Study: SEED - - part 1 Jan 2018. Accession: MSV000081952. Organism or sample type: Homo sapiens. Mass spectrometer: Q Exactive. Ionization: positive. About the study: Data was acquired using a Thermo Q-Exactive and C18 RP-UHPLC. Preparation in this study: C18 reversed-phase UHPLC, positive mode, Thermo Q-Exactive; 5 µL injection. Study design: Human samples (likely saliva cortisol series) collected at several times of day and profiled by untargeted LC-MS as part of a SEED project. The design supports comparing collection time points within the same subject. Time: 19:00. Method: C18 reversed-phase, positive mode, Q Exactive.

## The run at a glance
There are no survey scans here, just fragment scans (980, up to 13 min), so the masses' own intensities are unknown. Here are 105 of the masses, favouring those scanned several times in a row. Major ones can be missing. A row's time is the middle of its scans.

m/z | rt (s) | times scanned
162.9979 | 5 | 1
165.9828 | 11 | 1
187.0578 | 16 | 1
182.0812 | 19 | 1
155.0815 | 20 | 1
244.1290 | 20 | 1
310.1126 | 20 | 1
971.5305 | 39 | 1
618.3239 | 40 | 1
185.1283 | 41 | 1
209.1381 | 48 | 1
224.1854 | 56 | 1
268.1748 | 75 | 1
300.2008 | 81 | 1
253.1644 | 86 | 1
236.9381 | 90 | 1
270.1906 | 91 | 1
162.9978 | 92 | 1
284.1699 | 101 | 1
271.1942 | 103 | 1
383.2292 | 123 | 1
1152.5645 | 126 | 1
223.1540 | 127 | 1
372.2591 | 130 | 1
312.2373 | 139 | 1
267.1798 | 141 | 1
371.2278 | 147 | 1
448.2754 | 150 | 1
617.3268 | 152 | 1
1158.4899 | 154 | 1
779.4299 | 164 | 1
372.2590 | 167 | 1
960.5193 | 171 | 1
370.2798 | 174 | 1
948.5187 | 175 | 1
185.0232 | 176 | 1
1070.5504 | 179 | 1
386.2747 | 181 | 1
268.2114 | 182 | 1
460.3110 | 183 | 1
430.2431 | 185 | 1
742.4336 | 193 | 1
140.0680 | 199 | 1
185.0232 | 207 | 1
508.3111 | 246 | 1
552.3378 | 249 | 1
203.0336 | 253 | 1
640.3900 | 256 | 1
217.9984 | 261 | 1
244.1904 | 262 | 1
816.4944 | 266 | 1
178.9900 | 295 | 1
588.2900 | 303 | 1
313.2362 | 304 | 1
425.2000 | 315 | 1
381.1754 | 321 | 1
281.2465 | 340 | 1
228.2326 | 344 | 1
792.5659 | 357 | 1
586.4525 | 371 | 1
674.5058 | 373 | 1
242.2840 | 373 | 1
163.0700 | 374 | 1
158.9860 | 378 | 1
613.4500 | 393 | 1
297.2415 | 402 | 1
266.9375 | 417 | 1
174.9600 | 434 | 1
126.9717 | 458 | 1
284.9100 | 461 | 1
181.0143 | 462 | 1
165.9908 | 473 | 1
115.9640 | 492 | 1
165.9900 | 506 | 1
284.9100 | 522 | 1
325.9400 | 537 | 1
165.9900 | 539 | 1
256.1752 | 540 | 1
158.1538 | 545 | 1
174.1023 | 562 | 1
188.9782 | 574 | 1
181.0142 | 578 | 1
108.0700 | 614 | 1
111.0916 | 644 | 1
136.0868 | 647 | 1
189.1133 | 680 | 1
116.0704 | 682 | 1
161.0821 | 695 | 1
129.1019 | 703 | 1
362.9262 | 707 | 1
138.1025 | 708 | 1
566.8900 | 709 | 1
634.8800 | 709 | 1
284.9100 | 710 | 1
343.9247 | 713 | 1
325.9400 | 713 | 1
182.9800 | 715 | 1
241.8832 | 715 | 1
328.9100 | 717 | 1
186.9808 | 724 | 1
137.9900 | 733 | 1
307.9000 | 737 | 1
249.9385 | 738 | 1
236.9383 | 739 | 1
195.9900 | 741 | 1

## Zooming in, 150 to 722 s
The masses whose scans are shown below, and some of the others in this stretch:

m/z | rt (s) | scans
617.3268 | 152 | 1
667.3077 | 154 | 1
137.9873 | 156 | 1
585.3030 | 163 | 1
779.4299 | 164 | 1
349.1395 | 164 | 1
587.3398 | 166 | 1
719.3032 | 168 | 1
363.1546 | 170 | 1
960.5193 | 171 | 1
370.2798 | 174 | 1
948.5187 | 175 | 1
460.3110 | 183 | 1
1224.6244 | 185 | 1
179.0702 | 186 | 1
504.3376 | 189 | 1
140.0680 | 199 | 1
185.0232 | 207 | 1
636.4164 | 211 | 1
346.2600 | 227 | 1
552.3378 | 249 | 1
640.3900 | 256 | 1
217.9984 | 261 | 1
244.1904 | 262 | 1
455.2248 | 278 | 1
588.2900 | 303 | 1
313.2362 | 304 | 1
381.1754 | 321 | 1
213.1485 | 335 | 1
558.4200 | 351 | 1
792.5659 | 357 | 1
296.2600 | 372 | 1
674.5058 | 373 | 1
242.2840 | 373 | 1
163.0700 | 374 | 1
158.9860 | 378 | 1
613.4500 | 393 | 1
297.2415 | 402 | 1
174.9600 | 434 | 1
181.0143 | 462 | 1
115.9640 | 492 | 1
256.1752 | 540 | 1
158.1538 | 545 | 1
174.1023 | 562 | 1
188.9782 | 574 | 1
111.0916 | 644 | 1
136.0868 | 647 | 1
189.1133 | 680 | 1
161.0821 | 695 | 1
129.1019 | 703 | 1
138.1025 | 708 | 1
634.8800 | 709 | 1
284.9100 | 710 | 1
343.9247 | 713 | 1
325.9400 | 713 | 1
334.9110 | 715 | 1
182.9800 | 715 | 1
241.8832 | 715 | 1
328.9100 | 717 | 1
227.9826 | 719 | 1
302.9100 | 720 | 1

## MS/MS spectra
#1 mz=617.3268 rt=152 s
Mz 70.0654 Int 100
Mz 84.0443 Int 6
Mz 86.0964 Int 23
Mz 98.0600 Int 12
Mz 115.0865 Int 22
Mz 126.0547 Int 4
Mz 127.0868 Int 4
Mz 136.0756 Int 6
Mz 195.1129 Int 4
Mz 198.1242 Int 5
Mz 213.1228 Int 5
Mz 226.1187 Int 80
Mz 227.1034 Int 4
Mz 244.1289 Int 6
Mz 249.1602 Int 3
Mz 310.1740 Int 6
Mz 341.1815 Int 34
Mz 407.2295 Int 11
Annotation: Ion C30H45N6O8+, likely [M+H]+ of C30H44N6O8; structure open. Estimated probability 0.98. Class: Polypeptides.
Peaks:
- 407.2295 C20H31N4O5+
- 341.1815 C15H25N4O5+
- 244.1289 C10H18N3O4+
- 226.1187 C10H16N3O3+
- 213.1228 C10H17N2O3+
- 198.1242 C9H16N3O2+
- 195.1129 C10H15N2O2+
- 136.0756 C8H10NO+
- 127.0868 C6H11N2O+
- 115.0865 C5H11N2O+
- 98.0600 C5H8NO+
- 86.0964 C5H12N+
- 84.0443 C4H6NO+
- 70.0654 C4H8N+

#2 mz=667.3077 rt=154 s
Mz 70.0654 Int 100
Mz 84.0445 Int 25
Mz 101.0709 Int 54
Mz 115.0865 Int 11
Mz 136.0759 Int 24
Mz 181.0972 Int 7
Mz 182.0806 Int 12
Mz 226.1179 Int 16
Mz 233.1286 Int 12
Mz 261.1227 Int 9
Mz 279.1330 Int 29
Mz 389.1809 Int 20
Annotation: Ion C33H43N6O9+, likely [M+H]+ of C33H42N6O9; structure open. Estimated probability 1.00. Class: Carboxylic acids and derivatives.
Peaks:
- 279.1330 C14H19N2O4+
- 261.1227 C14H17N2O3+
- 233.1286 C13H17N2O2+
- 226.1179 C10H16N3O3+
- 182.0806 C9H12NO3+
- 181.0972 C9H13N2O2+
- 136.0759 C8H10NO+
- 115.0865 C5H11N2O+
- 101.0709 C4H9N2O+
- 84.0445 C4H6NO+
- 70.0654 C4H8N+
Structure candidates for C33H42N6O9 [M+H]+, most likely first:
- NC(=O)CCC(N)C(=O)N1CCCC1C(=O)NC(Cc1ccc(O)cc1)C(=O)N1CCCC1C(=O)NC(Cc1ccc(O)cc1)C(=O)O (in silico) (22%)
- not listed (78%)

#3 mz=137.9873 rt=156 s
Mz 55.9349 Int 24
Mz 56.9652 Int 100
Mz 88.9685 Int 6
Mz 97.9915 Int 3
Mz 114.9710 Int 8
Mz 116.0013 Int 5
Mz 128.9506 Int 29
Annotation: Likely inorganic or metal-containing ion. Estimated probability 0.80.

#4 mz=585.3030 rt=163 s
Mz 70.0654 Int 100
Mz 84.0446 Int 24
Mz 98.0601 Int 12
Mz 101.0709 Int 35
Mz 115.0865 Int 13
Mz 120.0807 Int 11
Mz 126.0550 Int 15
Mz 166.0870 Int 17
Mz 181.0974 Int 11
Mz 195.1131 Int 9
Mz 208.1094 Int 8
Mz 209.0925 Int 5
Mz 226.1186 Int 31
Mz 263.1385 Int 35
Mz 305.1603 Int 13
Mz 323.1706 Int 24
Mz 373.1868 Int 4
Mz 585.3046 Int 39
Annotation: Ion C29H41N6O7+, likely [M+H]+ of C29H40N6O7; structure open. Estimated probability 1.00. Class: Polypeptides.
Peaks:
- 585.3046 C29H41N6O7+ (precursor)
- 323.1706 C15H23N4O4+
- 263.1385 C14H19N2O3+
- 226.1186 C10H16N3O3+
- 209.0925 C10H13N2O3+
- 195.1131 C10H15N2O2+
- 181.0974 C9H13N2O2+
- 166.0870 C9H12NO2+
- 126.0550 C6H8NO2+
- 120.0807 C8H10N+
- 115.0865 C5H11N2O+
- 101.0709 C4H9N2O+
- 98.0601 C5H8NO+
- 84.0446 C4H6NO+
- 70.0654 C4H8N+
Structure candidates for C29H40N6O7 [M+H]+, most likely first:
- NC(=O)CCC(NC(=O)C1CCCN1C(=O)C1CCCN1)C(=O)N1CCCC1C(=O)NC(Cc1ccccc1)C(=O)O (in silico) (22%)
- not listed (78%)

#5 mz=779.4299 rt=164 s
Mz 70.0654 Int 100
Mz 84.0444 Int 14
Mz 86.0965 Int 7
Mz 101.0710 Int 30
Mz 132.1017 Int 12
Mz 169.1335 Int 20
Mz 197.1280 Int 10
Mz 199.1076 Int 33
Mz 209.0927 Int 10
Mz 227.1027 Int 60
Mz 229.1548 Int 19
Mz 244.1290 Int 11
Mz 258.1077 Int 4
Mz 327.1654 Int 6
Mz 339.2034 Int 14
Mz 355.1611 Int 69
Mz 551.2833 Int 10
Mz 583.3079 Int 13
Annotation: Ion C36H59N8O11+, likely [M+H]+ of C36H58N8O11; structure open. Estimated probability 0.97.
Peaks:
- 583.3079 C26H43N6O9+
- 258.1077 C10H16N3O5+
- 244.1290 C10H18N3O4+
- 229.1548 C11H21N2O3+
- 227.1027 C10H15N2O4+
- 209.0927 C10H13N2O3+
- 199.1076 C9H15N2O3+
- 197.1280 C10H17N2O2+
- 169.1335 C9H17N2O+
- 132.1017 C6H14NO2+
- 101.0710 C4H9N2O+
- 86.0965 C5H12N+
- 84.0444 C4H6NO+
- 70.0654 C4H8N+

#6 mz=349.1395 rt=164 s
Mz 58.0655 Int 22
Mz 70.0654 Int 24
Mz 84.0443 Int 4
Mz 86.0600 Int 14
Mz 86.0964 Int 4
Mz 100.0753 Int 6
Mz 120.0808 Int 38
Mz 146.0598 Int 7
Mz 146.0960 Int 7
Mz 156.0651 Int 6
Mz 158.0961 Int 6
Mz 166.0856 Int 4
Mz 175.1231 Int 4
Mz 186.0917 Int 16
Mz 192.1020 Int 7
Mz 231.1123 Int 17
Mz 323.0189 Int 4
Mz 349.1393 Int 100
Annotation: Candidate ion formulas, none certain: C17H21N2O6+ 0.69. The first would be C17H20N2O6 as [M+H]+. Under C17H21N2O6+: assigned product ions: 231.1123 C13H15N2O2+, 192.1020 C11H14NO2+, 186.0917 C12H12NO+, 175.1231 C11H15N2+, 166.0856 C9H12NO2+, 158.0961 C11H12N+, 156.0651 C7H10NO3+, 146.0960 C10H12N+, 146.0598 C9H8NO+, 120.0808 C8H10N+, 100.0753 C5H10NO+, 86.0964 C5H12N+, 86.0600 C4H8NO+, 84.0443 C4H6NO+, 70.0654 C4H8N+, 58.0655 C3H8N+. Neutral losses: C8H13NO5 to 146.0598.

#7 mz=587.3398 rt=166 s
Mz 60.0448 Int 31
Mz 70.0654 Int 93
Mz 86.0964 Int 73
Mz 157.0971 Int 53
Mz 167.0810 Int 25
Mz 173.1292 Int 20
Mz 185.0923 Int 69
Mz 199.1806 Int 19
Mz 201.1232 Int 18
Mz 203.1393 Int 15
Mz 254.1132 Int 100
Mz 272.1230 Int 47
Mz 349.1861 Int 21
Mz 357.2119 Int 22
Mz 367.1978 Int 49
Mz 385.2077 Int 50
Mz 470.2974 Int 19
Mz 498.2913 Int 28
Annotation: Ion C26H47N6O9+, likely [M+H]+ of C26H46N6O9; structure open. Estimated probability 0.99. Class: Polypeptides.
Peaks:
- 498.2913 C23H40N5O7+ (loss of C3H7NO2)
- 470.2974 C22H40N5O6+
- 385.2077 C17H29N4O6+
- 272.1230 C11H18N3O5+
- 254.1132 C11H16N3O4+
- 203.1393 C9H19N2O3+
- 201.1232 C9H17N2O3+
- 199.1806 C11H23N2O+
- 185.0923 C8H13N2O3+
- 173.1292 C8H17N2O2+
- 167.0810 C8H11N2O2+
- 157.0971 C7H13N2O2+
- 86.0964 C5H12N+
- 70.0654 C4H8N+
- 60.0448 C2H6NO+

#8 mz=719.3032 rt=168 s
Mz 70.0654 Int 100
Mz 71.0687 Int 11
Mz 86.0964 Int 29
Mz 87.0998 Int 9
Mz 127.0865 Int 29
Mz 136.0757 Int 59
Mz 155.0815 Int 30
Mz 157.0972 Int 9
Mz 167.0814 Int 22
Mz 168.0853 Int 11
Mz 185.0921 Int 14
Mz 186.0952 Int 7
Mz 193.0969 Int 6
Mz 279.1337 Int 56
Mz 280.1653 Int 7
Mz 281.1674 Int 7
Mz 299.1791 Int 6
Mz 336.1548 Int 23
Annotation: Ion C36H43N6O10+, likely [M+H]+ of C36H42N6O10; structure open. Estimated probability 0.92. Class: Polypeptides.
Peaks:
- 336.1548 C16H22N3O5+
- 299.1791 C23H23+
- 280.1653 C14H22N3O3+
- 279.1337 C14H19N2O4+
- 193.0969 C10H13N2O2+
- 185.0921 C8H13N2O3+
- 167.0814 C8H11N2O2+
- 157.0972 C7H13N2O2+
- 155.0815 C7H11N2O2+
- 136.0757 C8H10NO+
- 127.0865 C6H11N2O+
- 86.0964 C5H12N+
- 70.0654 C4H8N+
Structure candidates for C36H42N6O10 [M+H]+, most likely first:
- NC(Cc1ccc(O)cc1)C(=O)NCC(=O)NC(Cc1ccc(O)cc1)C(=O)NCC(=O)N1CCCC1C(=O)NC(Cc1ccc(O)cc1)C(=O)O (in silico) (21%)
- not listed (79%)

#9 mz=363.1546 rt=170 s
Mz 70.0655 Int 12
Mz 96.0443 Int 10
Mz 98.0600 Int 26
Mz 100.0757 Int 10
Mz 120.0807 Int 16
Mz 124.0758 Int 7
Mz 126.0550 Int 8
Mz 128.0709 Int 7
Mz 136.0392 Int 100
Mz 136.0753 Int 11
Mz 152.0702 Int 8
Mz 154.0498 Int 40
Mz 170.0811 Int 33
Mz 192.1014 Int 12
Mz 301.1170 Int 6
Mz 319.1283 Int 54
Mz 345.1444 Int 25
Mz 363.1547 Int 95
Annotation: Best ion formula, uncertain: C18H23N2O6+. Estimated probability 0.86.
Peaks:
- 363.1547 C18H23N2O6+ (precursor)
- 345.1444 C18H21N2O5+ (loss of H2O)
- 319.1283 C16H19N2O5+ (loss of C2H4O)
- 301.1170 C16H17N2O4+ (loss of C2H6O2)
- 192.1014 C11H14NO2+
- 170.0811 C8H12NO3+
- 154.0498 C7H8NO3+
- 152.0702 C8H10NO2+
- 136.0753 C8H10NO+
- 136.0392 C7H6NO2+
- 128.0709 C6H10NO2+
- 126.0550 C6H8NO2+
- 124.0758 C7H10NO+
- 120.0807 C8H10N+
- 100.0757 C5H10NO+
- 98.0600 C5H8NO+
- 96.0443 C5H6NO+
- 70.0655 C4H8N+

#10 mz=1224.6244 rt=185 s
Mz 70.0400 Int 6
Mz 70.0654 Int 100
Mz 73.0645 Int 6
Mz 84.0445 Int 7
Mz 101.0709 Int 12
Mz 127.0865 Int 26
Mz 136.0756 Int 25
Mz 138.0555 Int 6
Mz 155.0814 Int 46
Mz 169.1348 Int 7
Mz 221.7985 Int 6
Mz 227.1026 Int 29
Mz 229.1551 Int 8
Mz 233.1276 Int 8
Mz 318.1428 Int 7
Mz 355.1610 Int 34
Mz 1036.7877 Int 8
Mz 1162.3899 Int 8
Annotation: Low-mass fragments fit 155.0814 C7H11N2O2+, 138.0555 C7H8NO2+, 136.0756 C8H10NO+, 127.0865 C6H11N2O+, 101.0709 C4H9N2O+, 84.0445 C4H6NO+, 70.0654 C4H8N+, 70.0400 C2H4N3+.

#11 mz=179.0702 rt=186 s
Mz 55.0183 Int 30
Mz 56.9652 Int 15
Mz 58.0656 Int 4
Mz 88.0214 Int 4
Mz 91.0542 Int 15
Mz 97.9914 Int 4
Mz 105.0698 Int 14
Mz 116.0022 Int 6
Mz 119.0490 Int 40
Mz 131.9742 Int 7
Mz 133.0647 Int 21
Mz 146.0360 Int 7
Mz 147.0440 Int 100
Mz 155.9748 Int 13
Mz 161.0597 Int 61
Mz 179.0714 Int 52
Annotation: Neutral formula C10H10O3 ([M+H]+); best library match Coniferyl aldehyde, SMILES COc1cc(C=CC=O)ccc1O. Belongs to Benzenoids / Phenols.
Peaks:
- 179.0714 C10H11O3+ (precursor)
- 161.0597 C10H9O2+ (loss of H2O)
- 147.0440 C9H7O2+ coumaroyl acylium
- 133.0647 C9H9O+ (loss of CH2O2)
- 119.0490 C8H7O+ (loss of C2H4O2)
- 105.0698 C8H9+ (loss of C2H2O3)
- 91.0542 C7H7+ benzyl/tropylium
- 55.0183 C3H3O+

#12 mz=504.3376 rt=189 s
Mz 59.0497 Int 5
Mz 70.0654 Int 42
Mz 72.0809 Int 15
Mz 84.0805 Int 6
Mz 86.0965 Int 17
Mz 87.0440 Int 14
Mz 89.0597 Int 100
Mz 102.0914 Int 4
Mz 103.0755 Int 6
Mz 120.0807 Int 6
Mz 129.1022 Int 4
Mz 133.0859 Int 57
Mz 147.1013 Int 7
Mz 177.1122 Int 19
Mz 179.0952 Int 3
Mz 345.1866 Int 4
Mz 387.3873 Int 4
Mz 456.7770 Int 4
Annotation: The ion is C22H50NO11+. Estimated probability 1.00. Class: Organooxygen compounds.
Peaks:
- 177.1122 C8H17O4+
- 147.1013 C7H15O3+
- 133.0859 C6H13O3+
- 103.0755 C5H11O2+
- 89.0597 C4H9O2+
- 87.0440 C4H7O2+
- 59.0497 C3H7O+

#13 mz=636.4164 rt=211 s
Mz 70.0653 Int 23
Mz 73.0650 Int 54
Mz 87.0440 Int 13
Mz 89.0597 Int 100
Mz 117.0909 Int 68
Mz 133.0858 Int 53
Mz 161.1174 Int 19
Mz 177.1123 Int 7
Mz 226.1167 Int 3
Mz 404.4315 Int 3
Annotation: The ion is C28H62NO14+. Estimated probability 0.91. Class: Organooxygen compounds.
Peaks:
- 177.1123 C8H17O4+
- 161.1174 C8H17O3+
- 133.0858 C6H13O3+
- 117.0909 C6H13O2+
- 89.0597 C4H9O2+
- 87.0440 C4H7O2+
- 73.0650 C4H9O+

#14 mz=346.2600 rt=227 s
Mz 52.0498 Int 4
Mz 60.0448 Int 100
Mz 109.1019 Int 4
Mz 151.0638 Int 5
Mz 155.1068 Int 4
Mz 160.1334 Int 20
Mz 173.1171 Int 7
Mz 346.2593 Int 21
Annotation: Candidate ion formulas, none certain: C18H36NO5+ 0.37. Low-mass fragments fit 173.1171 C9H17O3+, 160.1334 C8H18NO2+, 60.0448 C2H6NO+.

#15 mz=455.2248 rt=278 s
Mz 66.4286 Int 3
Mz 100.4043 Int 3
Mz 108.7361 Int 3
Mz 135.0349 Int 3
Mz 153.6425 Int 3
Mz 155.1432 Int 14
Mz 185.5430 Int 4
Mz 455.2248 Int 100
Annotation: The ion is C21H36NaO9+. Another ion of the same compound would help confirm this.

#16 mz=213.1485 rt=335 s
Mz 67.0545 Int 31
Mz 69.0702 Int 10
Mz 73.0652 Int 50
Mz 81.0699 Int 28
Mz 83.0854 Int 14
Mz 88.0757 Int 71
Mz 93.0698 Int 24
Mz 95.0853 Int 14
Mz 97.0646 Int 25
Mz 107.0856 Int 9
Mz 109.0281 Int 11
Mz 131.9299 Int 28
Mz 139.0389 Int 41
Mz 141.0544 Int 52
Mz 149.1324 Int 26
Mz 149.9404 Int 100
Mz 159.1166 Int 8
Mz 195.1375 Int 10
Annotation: Ion C12H21O3+, likely [M+H]+ of C12H20O3; structure open. Estimated probability 0.72.
Peaks:
- 195.1375 C12H19O2+ (loss of H2O)
- 159.1166 C12H15+ (loss of 3 H2O)
- 149.1324 C11H17+ (loss of CH2O2 + H2O)
- 141.0544 C7H9O3+ (loss of C5H12)
- 109.0281 C6H5O2+
- 107.0856 C8H11+
- 97.0646 C6H9O+
- 95.0853 C7H11+
- 93.0698 C7H9+
- 83.0854 C6H11+
- 81.0699 C6H9+
- 73.0652 C4H9O+
- 69.0702 C5H9+
- 67.0545 C5H7+

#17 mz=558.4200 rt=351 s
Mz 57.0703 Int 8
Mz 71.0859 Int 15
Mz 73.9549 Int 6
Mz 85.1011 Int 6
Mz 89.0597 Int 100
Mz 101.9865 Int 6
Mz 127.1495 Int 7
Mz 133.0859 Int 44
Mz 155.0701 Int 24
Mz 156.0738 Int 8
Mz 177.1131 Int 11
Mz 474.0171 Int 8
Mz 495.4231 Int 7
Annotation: [M+NH4]+ of C27H56O10; best candidate, uncertain: CCCCCCCCCOCCOCCOCCOCCOCCOCCOCCOCCOCCO. Estimated probability 0.51. Class: Organooxygen compounds.
Peaks:
- 177.1131 C8H17O4+
- 155.0701 C8H11O3+
- 133.0859 C6H13O3+
- 89.0597 C4H9O2+
- 85.1011 C6H13+
- 71.0859 C5H11+
- 57.0703 C4H9+
Structure candidates for C27H56O10 [M+NH4]+, most likely first:
- CCCCCCCCCOCCOCCOCCOCCOCCOCCOCCOCCOCCO (51%)
- not listed (49%)

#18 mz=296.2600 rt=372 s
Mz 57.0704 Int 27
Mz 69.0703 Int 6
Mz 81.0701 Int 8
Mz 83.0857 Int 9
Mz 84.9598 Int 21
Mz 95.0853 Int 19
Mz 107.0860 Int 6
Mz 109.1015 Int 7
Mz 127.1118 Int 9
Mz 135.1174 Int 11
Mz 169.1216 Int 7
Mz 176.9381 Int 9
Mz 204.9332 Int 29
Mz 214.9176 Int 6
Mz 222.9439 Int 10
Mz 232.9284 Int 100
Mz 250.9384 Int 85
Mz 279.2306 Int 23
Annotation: Likely inorganic or metal-containing ion. Estimated probability 0.80.

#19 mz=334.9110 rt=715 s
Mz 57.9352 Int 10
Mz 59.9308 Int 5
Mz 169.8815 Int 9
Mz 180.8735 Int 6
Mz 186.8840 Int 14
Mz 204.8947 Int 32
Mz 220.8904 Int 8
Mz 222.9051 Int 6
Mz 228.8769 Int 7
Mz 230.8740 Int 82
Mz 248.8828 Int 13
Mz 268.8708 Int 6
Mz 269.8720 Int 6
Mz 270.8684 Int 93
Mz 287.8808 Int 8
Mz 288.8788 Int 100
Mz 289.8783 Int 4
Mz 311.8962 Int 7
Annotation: Likely inorganic or metal-containing ion. Estimated probability 0.80.

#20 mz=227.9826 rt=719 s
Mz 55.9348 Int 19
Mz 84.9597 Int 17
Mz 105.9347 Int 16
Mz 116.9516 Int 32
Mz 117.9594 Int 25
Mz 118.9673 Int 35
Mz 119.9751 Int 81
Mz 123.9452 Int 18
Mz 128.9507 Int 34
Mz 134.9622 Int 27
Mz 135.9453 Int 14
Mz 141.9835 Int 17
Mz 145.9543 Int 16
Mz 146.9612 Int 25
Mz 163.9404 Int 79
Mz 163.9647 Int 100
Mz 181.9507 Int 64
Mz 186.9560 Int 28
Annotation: Likely inorganic or metal-containing ion. Estimated probability 0.80.

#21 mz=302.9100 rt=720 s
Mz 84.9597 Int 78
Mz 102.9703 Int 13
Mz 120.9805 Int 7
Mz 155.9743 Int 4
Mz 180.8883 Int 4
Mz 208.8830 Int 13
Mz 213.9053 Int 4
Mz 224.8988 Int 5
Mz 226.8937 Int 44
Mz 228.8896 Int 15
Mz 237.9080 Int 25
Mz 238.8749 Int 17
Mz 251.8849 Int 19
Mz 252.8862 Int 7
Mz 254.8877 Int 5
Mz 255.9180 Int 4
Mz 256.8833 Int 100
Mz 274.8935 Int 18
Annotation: Likely inorganic or metal-containing ion. Estimated probability 0.80.

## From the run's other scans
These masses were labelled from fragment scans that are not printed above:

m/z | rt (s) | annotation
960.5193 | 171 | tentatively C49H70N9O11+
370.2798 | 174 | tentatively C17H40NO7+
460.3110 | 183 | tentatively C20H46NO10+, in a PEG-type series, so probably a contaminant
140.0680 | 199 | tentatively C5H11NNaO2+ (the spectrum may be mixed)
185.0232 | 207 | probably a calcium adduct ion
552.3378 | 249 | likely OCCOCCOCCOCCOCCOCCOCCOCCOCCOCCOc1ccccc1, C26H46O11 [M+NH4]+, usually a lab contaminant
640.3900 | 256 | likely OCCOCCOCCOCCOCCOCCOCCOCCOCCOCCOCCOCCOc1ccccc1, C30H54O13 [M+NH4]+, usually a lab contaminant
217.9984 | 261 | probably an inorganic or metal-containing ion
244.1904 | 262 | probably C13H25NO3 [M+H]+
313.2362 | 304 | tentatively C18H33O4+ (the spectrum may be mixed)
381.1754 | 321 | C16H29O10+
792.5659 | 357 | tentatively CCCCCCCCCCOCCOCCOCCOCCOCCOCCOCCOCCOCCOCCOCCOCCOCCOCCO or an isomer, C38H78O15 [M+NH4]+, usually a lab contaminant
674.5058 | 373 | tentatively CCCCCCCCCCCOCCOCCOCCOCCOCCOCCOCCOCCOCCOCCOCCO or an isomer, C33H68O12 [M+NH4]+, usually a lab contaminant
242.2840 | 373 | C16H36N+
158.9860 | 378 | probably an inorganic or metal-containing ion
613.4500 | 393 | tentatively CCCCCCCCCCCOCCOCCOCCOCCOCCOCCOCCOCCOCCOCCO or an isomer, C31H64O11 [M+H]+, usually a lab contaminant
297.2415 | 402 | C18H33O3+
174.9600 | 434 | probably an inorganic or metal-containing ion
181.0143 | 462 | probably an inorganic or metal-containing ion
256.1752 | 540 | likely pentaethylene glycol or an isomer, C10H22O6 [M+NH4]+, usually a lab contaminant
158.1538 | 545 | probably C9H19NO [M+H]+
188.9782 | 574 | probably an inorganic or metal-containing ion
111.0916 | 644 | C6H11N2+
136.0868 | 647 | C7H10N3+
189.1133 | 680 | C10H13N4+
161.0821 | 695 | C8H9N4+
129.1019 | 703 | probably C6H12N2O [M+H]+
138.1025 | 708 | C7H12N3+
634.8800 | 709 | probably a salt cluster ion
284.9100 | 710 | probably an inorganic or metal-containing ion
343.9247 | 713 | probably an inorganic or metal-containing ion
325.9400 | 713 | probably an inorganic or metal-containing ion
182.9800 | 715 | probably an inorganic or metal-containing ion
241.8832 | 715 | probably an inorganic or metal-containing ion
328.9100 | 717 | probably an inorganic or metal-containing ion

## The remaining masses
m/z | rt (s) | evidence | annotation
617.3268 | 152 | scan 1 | probably C30H44N6O8 [M+H]+
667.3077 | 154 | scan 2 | probably C33H42N6O9 [M+H]+
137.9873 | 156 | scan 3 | probably an inorganic or metal-containing ion
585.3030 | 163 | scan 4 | probably C29H40N6O7 [M+H]+
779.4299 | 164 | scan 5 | probably C36H58N8O11 [M+H]+
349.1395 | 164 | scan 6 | unknown
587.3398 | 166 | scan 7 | probably C26H46N6O9 [M+H]+
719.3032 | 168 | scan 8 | probably C36H42N6O10 [M+H]+
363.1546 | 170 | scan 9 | tentatively C18H23N2O6+
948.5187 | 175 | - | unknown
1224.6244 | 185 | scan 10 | unknown
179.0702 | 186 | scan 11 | putatively Coniferyl aldehyde, C10H10O3 [M+H]+
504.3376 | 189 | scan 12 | C22H50NO11+, in a PEG-type series, so probably a contaminant
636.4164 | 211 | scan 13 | C28H62NO14+
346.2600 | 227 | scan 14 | unknown
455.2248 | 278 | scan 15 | probably C21H36NaO9+
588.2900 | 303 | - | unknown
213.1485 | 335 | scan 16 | probably C12H20O3 [M+H]+
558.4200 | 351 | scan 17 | tentatively CCCCCCCCCOCCOCCOCCOCCOCCOCCOCCOCCOCCO, C27H56O10 [M+NH4]+, usually a lab contaminant
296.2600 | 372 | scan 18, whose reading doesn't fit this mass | unknown
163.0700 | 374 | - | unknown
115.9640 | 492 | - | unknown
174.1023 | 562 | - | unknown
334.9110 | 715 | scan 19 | probably an inorganic or metal-containing ion
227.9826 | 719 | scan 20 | probably an inorganic or metal-containing ion
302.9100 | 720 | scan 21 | probably an inorganic or metal-containing ion